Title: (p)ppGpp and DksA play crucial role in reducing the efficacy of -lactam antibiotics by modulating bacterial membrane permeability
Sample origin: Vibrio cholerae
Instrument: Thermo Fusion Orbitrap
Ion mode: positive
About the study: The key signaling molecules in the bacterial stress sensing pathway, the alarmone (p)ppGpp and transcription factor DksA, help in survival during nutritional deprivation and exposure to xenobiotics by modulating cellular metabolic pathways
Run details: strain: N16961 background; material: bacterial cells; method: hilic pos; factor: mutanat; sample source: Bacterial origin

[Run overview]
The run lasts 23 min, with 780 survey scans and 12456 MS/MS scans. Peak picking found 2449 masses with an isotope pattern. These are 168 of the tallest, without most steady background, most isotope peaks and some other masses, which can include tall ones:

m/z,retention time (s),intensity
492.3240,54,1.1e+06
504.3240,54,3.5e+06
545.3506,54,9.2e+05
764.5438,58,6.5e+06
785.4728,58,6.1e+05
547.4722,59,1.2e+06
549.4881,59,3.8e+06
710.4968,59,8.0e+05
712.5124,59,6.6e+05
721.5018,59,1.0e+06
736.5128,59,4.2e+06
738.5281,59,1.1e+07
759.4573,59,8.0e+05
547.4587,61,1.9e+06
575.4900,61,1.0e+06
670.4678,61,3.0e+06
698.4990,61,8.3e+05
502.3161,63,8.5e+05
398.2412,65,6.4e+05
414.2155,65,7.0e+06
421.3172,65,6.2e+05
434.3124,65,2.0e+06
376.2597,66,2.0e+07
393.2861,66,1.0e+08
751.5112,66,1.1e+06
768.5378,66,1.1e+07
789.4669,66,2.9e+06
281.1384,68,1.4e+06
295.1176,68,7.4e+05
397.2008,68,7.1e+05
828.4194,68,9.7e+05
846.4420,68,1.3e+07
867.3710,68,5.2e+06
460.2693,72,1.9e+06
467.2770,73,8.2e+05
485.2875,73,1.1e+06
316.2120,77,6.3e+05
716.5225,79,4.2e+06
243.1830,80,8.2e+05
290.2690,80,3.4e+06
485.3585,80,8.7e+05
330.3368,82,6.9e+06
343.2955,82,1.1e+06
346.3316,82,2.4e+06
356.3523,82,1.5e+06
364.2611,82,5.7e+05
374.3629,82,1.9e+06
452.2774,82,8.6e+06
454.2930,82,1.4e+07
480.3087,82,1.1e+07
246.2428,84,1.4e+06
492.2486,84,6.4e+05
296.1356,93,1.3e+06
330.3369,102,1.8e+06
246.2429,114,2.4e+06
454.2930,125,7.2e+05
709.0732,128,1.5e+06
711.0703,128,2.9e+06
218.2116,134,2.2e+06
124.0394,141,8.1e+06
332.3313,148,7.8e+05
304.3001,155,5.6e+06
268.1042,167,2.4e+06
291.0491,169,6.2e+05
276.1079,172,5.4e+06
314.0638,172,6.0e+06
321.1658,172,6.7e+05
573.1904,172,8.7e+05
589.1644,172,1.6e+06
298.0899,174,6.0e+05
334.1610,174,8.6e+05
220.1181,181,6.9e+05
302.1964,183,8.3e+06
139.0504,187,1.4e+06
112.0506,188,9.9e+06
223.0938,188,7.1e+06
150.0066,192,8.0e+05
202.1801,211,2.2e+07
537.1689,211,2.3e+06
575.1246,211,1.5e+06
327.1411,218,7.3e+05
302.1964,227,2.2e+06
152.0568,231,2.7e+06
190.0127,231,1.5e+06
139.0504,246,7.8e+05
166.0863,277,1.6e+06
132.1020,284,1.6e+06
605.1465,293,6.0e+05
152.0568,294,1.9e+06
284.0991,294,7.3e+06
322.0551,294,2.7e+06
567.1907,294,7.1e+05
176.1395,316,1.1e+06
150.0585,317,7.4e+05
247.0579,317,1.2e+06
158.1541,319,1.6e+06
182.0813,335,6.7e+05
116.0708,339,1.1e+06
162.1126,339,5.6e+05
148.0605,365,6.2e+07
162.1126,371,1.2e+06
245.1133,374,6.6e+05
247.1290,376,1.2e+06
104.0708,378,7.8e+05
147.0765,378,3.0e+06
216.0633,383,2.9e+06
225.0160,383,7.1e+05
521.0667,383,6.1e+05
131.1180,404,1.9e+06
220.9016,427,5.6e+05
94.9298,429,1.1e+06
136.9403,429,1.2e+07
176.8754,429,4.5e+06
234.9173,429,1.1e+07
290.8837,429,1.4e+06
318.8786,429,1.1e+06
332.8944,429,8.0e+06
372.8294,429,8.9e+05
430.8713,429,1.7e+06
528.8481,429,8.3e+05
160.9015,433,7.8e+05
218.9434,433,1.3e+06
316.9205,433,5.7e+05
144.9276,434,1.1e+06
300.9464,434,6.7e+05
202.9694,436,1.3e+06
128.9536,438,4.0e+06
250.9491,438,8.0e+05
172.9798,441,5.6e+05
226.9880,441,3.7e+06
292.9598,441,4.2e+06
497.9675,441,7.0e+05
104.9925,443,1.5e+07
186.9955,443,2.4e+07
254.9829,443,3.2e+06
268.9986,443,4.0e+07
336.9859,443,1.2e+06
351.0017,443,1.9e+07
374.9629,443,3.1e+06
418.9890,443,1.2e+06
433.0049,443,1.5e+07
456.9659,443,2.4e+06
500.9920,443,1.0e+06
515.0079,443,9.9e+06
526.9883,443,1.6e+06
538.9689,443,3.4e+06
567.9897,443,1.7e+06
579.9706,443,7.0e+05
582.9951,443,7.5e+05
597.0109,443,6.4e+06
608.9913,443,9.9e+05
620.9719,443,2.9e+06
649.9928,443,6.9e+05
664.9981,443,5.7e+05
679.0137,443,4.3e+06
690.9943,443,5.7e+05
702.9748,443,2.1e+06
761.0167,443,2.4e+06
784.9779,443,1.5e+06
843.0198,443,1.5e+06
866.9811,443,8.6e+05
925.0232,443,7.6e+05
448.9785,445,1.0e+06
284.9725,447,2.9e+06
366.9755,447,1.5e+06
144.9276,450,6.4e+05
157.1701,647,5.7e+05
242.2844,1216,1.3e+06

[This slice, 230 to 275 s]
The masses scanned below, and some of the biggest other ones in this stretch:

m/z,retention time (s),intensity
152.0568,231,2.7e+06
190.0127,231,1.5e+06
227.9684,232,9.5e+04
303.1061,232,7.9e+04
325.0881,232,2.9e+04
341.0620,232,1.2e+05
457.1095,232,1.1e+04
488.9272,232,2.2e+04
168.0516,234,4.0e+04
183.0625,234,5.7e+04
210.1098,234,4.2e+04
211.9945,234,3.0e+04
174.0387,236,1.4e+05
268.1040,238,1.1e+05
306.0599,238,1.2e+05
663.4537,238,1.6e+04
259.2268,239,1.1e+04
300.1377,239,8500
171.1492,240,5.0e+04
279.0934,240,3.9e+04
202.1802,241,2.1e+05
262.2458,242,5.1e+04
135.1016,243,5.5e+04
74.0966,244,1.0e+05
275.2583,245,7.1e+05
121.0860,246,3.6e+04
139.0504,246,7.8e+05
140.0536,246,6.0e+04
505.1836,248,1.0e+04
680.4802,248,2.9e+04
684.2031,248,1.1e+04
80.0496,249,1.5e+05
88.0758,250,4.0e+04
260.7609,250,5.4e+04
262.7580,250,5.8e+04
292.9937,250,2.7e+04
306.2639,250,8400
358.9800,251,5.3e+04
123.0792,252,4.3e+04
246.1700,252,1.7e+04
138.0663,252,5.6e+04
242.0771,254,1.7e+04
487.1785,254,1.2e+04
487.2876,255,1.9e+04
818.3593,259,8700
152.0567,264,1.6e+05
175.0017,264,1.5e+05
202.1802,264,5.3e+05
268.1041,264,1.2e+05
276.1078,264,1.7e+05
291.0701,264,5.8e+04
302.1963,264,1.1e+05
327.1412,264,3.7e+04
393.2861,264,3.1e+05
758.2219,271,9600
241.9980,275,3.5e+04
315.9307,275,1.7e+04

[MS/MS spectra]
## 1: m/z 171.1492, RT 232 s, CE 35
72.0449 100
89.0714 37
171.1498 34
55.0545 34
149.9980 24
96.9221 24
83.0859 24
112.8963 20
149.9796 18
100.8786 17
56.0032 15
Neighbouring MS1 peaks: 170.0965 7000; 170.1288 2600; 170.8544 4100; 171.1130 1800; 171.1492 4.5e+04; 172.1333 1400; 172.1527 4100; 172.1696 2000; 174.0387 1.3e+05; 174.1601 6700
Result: Ion C9H19N2O+, likely [M+H]+ of C9H18N2O; structure open.
Structure candidates for C9H18N2O [M+H]+, most likely first: 3-Cyclohexyl-1,1-dimethylurea, CN(C)C(=O)NC1CCCCC1: 25%; not listed: 75%
Peaks: 55.0545 C4H7+; 72.0449 C3H6NO+ (C6H13N lost); 83.0859 C6H11+ (C3H8N2O lost); 89.0714 C3H9N2O+ (C6H10 lost); 171.1498 precursor

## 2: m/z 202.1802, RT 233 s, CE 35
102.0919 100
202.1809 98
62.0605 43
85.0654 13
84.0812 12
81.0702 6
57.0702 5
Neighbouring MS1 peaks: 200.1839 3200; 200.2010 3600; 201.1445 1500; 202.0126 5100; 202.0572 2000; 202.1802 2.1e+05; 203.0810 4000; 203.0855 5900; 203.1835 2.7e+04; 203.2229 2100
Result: [M+H]+ of 4-Hydroxy-1-(2-hydroxyethyl)-2,2,6,6-tetramethylpiperidine (C11H23NO2); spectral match. N1(CCO)C(C)(C)CC(O)CC1(C)C.
Peaks: 57.0702 C4H9+; 62.0605 C2H8NO+; 81.0702 C6H9+; 84.0812 C5H10N+ tetrahydropyridinium (piperidine type); 85.0654 C5H9O+; 102.0919 C5H12NO+; 202.1809 precursor

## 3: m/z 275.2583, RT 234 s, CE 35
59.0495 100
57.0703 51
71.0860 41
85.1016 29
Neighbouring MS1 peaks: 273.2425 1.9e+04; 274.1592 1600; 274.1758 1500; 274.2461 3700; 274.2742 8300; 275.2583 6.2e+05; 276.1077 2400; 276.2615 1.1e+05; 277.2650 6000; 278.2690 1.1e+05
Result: Ion C16H35O3+, likely [M+H]+ of C16H34O3; structure open.
Structure candidates for C16H34O3 [M+H]+, most likely first: 1-(1-decoxypropan-2-yloxy)propan-2-ol, CCCCCCCCCCOCC(C)OCC(C)O: 11%; CC(C)CCCC(C)CCOCC(C)OCC(C)O (in silico): 8%; not listed: 81%
Peaks: 57.0703 C4H9+; 59.0495 C3H7O+; 71.0860 C5H11+; 85.1016 C6H13+

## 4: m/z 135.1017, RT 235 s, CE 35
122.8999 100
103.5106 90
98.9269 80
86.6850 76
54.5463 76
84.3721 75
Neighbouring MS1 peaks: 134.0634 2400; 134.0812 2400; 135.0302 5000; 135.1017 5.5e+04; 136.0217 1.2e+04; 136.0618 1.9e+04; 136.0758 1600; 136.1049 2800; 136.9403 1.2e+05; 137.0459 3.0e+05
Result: The ion is C6H15O3+. A better scan would help confirm this. Some main peaks are unassigned, so the spectrum may be mixed.

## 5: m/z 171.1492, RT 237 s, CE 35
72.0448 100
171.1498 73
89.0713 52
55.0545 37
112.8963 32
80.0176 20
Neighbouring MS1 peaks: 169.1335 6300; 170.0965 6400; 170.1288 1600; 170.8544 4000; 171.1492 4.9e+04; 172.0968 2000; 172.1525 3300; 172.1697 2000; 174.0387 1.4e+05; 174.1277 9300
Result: Ion C9H19N2O+, likely [M+H]+ of C9H18N2O; structure open.
Structure candidates for C9H18N2O [M+H]+, most likely first: 3-Cyclohexyl-1,1-dimethylurea, CN(C)C(=O)NC1CCCCC1: 20%; not listed: 80%
Peaks: 55.0545 C4H7+; 72.0448 C3H6NO+ (C6H13N lost); 89.0713 C3H9N2O+ (C6H10 lost); 171.1498 precursor

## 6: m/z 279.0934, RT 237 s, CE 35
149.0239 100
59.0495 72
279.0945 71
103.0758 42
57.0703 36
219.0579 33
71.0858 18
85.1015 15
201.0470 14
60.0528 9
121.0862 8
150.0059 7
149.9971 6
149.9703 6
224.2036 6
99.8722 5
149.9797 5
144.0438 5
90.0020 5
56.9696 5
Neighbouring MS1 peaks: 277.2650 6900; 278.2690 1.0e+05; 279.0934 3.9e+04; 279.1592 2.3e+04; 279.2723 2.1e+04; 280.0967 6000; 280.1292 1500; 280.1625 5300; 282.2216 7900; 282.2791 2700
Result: Ion formula probably C18H16OP+. The spectrum may be mixed.

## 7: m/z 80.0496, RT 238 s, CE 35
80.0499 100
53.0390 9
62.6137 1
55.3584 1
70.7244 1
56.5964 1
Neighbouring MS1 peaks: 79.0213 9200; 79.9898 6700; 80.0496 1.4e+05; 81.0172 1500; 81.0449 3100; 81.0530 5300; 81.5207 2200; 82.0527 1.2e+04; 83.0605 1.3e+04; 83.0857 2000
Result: The ion is C5H6N+. A better scan would help confirm this.
Peaks: 53.0390 C4H5+ (HCN lost); 80.0499 precursor

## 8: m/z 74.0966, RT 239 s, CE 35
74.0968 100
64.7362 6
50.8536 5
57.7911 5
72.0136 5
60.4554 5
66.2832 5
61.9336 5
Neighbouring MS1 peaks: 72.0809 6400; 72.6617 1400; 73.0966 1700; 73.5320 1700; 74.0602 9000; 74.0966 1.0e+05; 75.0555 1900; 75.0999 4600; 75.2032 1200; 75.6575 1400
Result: Ion formula probably C4H12N+. A better scan would help confirm this.

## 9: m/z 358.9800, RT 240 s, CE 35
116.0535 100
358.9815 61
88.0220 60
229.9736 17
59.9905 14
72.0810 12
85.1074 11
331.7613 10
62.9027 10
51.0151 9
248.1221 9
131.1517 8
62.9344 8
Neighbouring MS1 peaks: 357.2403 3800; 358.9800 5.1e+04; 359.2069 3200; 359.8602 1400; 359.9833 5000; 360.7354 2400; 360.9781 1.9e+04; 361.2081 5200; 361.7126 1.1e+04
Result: Reads as aluminium adduct ion (AlC15H8O7S+).

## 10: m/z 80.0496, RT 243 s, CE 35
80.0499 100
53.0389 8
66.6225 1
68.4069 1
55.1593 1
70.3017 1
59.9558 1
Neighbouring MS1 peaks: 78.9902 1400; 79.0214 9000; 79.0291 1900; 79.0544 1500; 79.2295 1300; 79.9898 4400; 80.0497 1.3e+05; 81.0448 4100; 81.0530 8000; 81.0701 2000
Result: The ion is C5H6N+. A better scan would help confirm this.
Peaks: 53.0389 C4H5+ (HCN lost); 80.0499 precursor

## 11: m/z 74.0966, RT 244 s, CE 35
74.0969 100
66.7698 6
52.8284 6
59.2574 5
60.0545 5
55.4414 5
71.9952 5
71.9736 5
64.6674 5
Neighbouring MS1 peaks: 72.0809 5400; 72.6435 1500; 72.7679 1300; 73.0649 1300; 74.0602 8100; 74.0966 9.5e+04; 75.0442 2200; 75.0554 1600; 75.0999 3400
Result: Ion formula probably C4H12N+.

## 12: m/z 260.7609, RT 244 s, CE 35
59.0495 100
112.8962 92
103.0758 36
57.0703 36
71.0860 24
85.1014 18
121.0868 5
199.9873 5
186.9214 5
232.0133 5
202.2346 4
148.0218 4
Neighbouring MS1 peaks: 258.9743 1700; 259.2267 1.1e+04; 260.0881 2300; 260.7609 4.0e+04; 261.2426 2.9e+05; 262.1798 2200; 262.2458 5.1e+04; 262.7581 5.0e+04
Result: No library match. No confident formula. The spectrum may be mixed.

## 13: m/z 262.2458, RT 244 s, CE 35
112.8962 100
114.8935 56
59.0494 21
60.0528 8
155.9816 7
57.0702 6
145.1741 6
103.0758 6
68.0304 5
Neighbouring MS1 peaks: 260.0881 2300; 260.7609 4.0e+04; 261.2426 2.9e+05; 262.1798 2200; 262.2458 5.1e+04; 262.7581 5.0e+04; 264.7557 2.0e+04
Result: The ion is C15H33O3+. The selected precursor is its M+1 isotope peak. The spectrum may be mixed.

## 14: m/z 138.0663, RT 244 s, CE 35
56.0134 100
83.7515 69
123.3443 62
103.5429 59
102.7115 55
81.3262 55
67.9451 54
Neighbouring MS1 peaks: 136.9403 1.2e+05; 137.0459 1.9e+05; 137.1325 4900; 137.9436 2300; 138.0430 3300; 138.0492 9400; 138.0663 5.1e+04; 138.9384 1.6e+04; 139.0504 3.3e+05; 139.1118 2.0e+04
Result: The ion is C6H8N3O+. A better scan would help confirm this. Some main peaks are unassigned, so the spectrum may be mixed.

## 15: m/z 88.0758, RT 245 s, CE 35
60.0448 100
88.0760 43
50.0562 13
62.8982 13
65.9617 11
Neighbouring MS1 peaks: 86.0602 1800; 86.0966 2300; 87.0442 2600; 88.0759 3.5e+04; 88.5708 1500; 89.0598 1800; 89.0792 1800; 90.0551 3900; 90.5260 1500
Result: Ion C4H10NO+, likely [M+H]+ of C4H9NO; structure open.
Peaks: 60.0448 C2H6NO+ (C2H4 lost); 88.0760 precursor

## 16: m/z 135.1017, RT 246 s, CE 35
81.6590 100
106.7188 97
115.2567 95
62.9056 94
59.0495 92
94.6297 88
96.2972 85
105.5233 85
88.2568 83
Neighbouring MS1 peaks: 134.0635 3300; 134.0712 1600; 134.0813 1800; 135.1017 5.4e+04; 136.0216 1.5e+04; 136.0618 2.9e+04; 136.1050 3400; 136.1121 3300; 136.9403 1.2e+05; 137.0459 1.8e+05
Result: The ion is C6H15O3+. A better scan would help confirm this. Some main peaks are unassigned, so the spectrum may be mixed.

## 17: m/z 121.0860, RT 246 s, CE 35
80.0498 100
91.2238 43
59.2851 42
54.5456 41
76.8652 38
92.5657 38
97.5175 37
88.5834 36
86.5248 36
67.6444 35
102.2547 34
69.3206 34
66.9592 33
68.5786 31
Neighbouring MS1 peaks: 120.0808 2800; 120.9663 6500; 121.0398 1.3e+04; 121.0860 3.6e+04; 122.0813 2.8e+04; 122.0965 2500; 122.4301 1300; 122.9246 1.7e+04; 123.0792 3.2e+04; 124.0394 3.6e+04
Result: Ion formula probably C5H13O3+. A better scan would help confirm this. Some main peaks are unassigned, so the spectrum may be mixed.

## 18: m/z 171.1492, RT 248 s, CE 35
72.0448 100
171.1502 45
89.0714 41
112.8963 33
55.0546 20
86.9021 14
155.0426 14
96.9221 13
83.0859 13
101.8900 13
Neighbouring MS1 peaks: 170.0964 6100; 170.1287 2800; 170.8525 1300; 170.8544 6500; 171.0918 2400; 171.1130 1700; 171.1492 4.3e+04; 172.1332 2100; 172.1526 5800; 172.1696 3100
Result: [M+H]+ of C9H18N2O; best candidate, uncertain: 3-Cyclohexyl-1,1-dimethylurea, CN(C)C(=O)NC1CCCCC1.
Structure candidates for C9H18N2O [M+H]+, most likely first: 3-Cyclohexyl-1,1-dimethylurea, CN(C)C(=O)NC1CCCCC1: 58%; N,N,4,4,6-pentamethyl-5,6-dihydro-1,3-oxazin-2-amine, CC1CC(C)(C)N=C(N(C)C)O1: 5%; not listed: 37%
Peaks: 55.0546 C4H7+; 72.0448 C3H6NO+ (C6H13N lost); 83.0859 C6H11+ (C3H8N2O lost); 89.0714 C3H9N2O+ (C6H10 lost); 171.1502 precursor

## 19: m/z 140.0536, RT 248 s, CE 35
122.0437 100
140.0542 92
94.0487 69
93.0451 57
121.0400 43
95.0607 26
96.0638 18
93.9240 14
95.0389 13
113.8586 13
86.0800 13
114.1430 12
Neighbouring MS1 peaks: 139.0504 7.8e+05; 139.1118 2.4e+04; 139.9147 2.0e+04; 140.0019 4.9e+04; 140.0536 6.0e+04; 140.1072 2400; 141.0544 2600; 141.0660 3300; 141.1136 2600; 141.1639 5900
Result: The ion is C6H7N2O2+. The selected precursor is its M+1 isotope peak. The spectrum may be mixed.

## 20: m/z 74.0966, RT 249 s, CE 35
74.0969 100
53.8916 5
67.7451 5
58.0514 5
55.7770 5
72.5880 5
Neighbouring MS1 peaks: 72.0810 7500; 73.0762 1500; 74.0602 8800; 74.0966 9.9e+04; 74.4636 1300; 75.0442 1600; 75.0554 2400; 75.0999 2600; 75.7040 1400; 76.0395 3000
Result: Ion formula probably C4H12N+. A better scan would help confirm this.

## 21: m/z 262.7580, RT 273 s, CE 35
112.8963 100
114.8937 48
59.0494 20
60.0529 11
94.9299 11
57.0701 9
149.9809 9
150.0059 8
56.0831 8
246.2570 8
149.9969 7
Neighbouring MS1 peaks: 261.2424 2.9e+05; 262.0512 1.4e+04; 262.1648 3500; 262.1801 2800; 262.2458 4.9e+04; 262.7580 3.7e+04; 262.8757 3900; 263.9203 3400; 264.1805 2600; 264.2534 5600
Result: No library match. No confident formula. The spectrum may be mixed.

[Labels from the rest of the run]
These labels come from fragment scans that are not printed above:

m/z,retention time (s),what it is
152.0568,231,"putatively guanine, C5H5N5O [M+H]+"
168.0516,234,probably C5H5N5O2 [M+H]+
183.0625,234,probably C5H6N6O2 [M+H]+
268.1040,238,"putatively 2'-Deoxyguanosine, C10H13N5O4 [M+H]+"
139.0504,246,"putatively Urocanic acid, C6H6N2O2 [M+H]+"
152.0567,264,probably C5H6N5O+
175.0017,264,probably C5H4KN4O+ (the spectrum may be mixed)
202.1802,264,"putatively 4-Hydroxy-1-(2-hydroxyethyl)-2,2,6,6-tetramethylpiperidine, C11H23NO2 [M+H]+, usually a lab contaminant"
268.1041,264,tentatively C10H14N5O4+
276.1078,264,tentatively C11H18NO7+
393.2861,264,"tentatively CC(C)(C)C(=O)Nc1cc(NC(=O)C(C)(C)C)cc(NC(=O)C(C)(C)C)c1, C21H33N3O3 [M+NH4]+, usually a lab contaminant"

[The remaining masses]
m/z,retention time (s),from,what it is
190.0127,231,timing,probably [M+K]+ of the molecule that gives 152.0568 (putatively guanine)
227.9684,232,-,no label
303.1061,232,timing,probably [2M+H]+ of the molecule that gives 152.0568 (putatively guanine)
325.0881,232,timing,probably [2M+Na]+ of the molecule that gives 152.0568 (putatively guanine)
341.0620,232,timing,probably [2M+K]+ of the molecule that gives 152.0568 (putatively guanine)
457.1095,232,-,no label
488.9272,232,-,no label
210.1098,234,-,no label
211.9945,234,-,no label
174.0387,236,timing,probably [M+Na]+ of the molecule that gives 152.0568 (putatively guanine)
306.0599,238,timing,probably [M+K]+ of the molecule that gives 268.1040 (putatively 2'-Deoxyguanosine)
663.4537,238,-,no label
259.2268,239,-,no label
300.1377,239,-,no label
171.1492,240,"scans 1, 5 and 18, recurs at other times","tentatively 3-Cyclohexyl-1,1-dimethylurea, C9H18N2O [M+H]+ (perhaps background, or a peak's tail)"
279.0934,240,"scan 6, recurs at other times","tentatively C18H16OP+ (the spectrum may be mixed) (perhaps background, or a peak's tail)"
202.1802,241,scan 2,"putatively 4-Hydroxy-1-(2-hydroxyethyl)-2,2,6,6-tetramethylpiperidine, C11H23NO2 [M+H]+, usually a lab contaminant"
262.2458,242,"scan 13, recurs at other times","perhaps an isotope peak of C15H33O3+ (perhaps background, or a peak's tail)"
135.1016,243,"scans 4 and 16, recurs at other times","probably C6H15O3+ (the spectrum may be mixed) (perhaps background, or a peak's tail)"
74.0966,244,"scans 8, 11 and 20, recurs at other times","tentatively C4H12N+ (perhaps background, or a peak's tail)"
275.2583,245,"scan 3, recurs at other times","probably C16H34O3 [M+H]+ (perhaps background, or a peak's tail)"
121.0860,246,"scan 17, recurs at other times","tentatively C5H13O3+ (the spectrum may be mixed) (perhaps background, or a peak's tail)"
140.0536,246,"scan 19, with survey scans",probably an isotope peak of 139.0504
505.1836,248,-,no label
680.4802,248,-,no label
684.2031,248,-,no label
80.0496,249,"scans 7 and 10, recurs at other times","probably C5H6N+ (perhaps background, or a peak's tail)"
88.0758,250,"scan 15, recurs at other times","probably C4H9NO [M+H]+ (perhaps background, or a peak's tail)"
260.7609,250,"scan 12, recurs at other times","no label (perhaps background, or a peak's tail)"
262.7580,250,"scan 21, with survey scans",probably an isotope peak of 260.7609
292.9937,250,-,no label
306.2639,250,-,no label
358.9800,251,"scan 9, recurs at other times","probably an aluminium adduct ion (perhaps background, or a peak's tail)"
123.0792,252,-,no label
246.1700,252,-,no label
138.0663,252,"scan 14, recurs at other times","probably C6H8N3O+ (the spectrum may be mixed) (perhaps background, or a peak's tail)"
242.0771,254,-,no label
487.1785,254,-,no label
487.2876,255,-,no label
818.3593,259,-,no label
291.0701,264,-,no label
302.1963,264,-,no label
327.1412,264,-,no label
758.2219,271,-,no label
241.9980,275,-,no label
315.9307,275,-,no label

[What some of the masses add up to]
- At 231 s, 6 masses probably come from one molecule, putatively guanine (C5H5N5O): 152.0568 [M+H]+, 174.0387 [M+Na]+, 190.0127 [M+K]+, 303.1061 [2M+H]+, 325.0881 [2M+Na]+ and 341.0620 [2M+K]+.
- At 238 s, 2 masses probably come from one molecule, putatively 2'-Deoxyguanosine (C10H13N5O4): 268.1040 [M+H]+ and 306.0599 [M+K]+.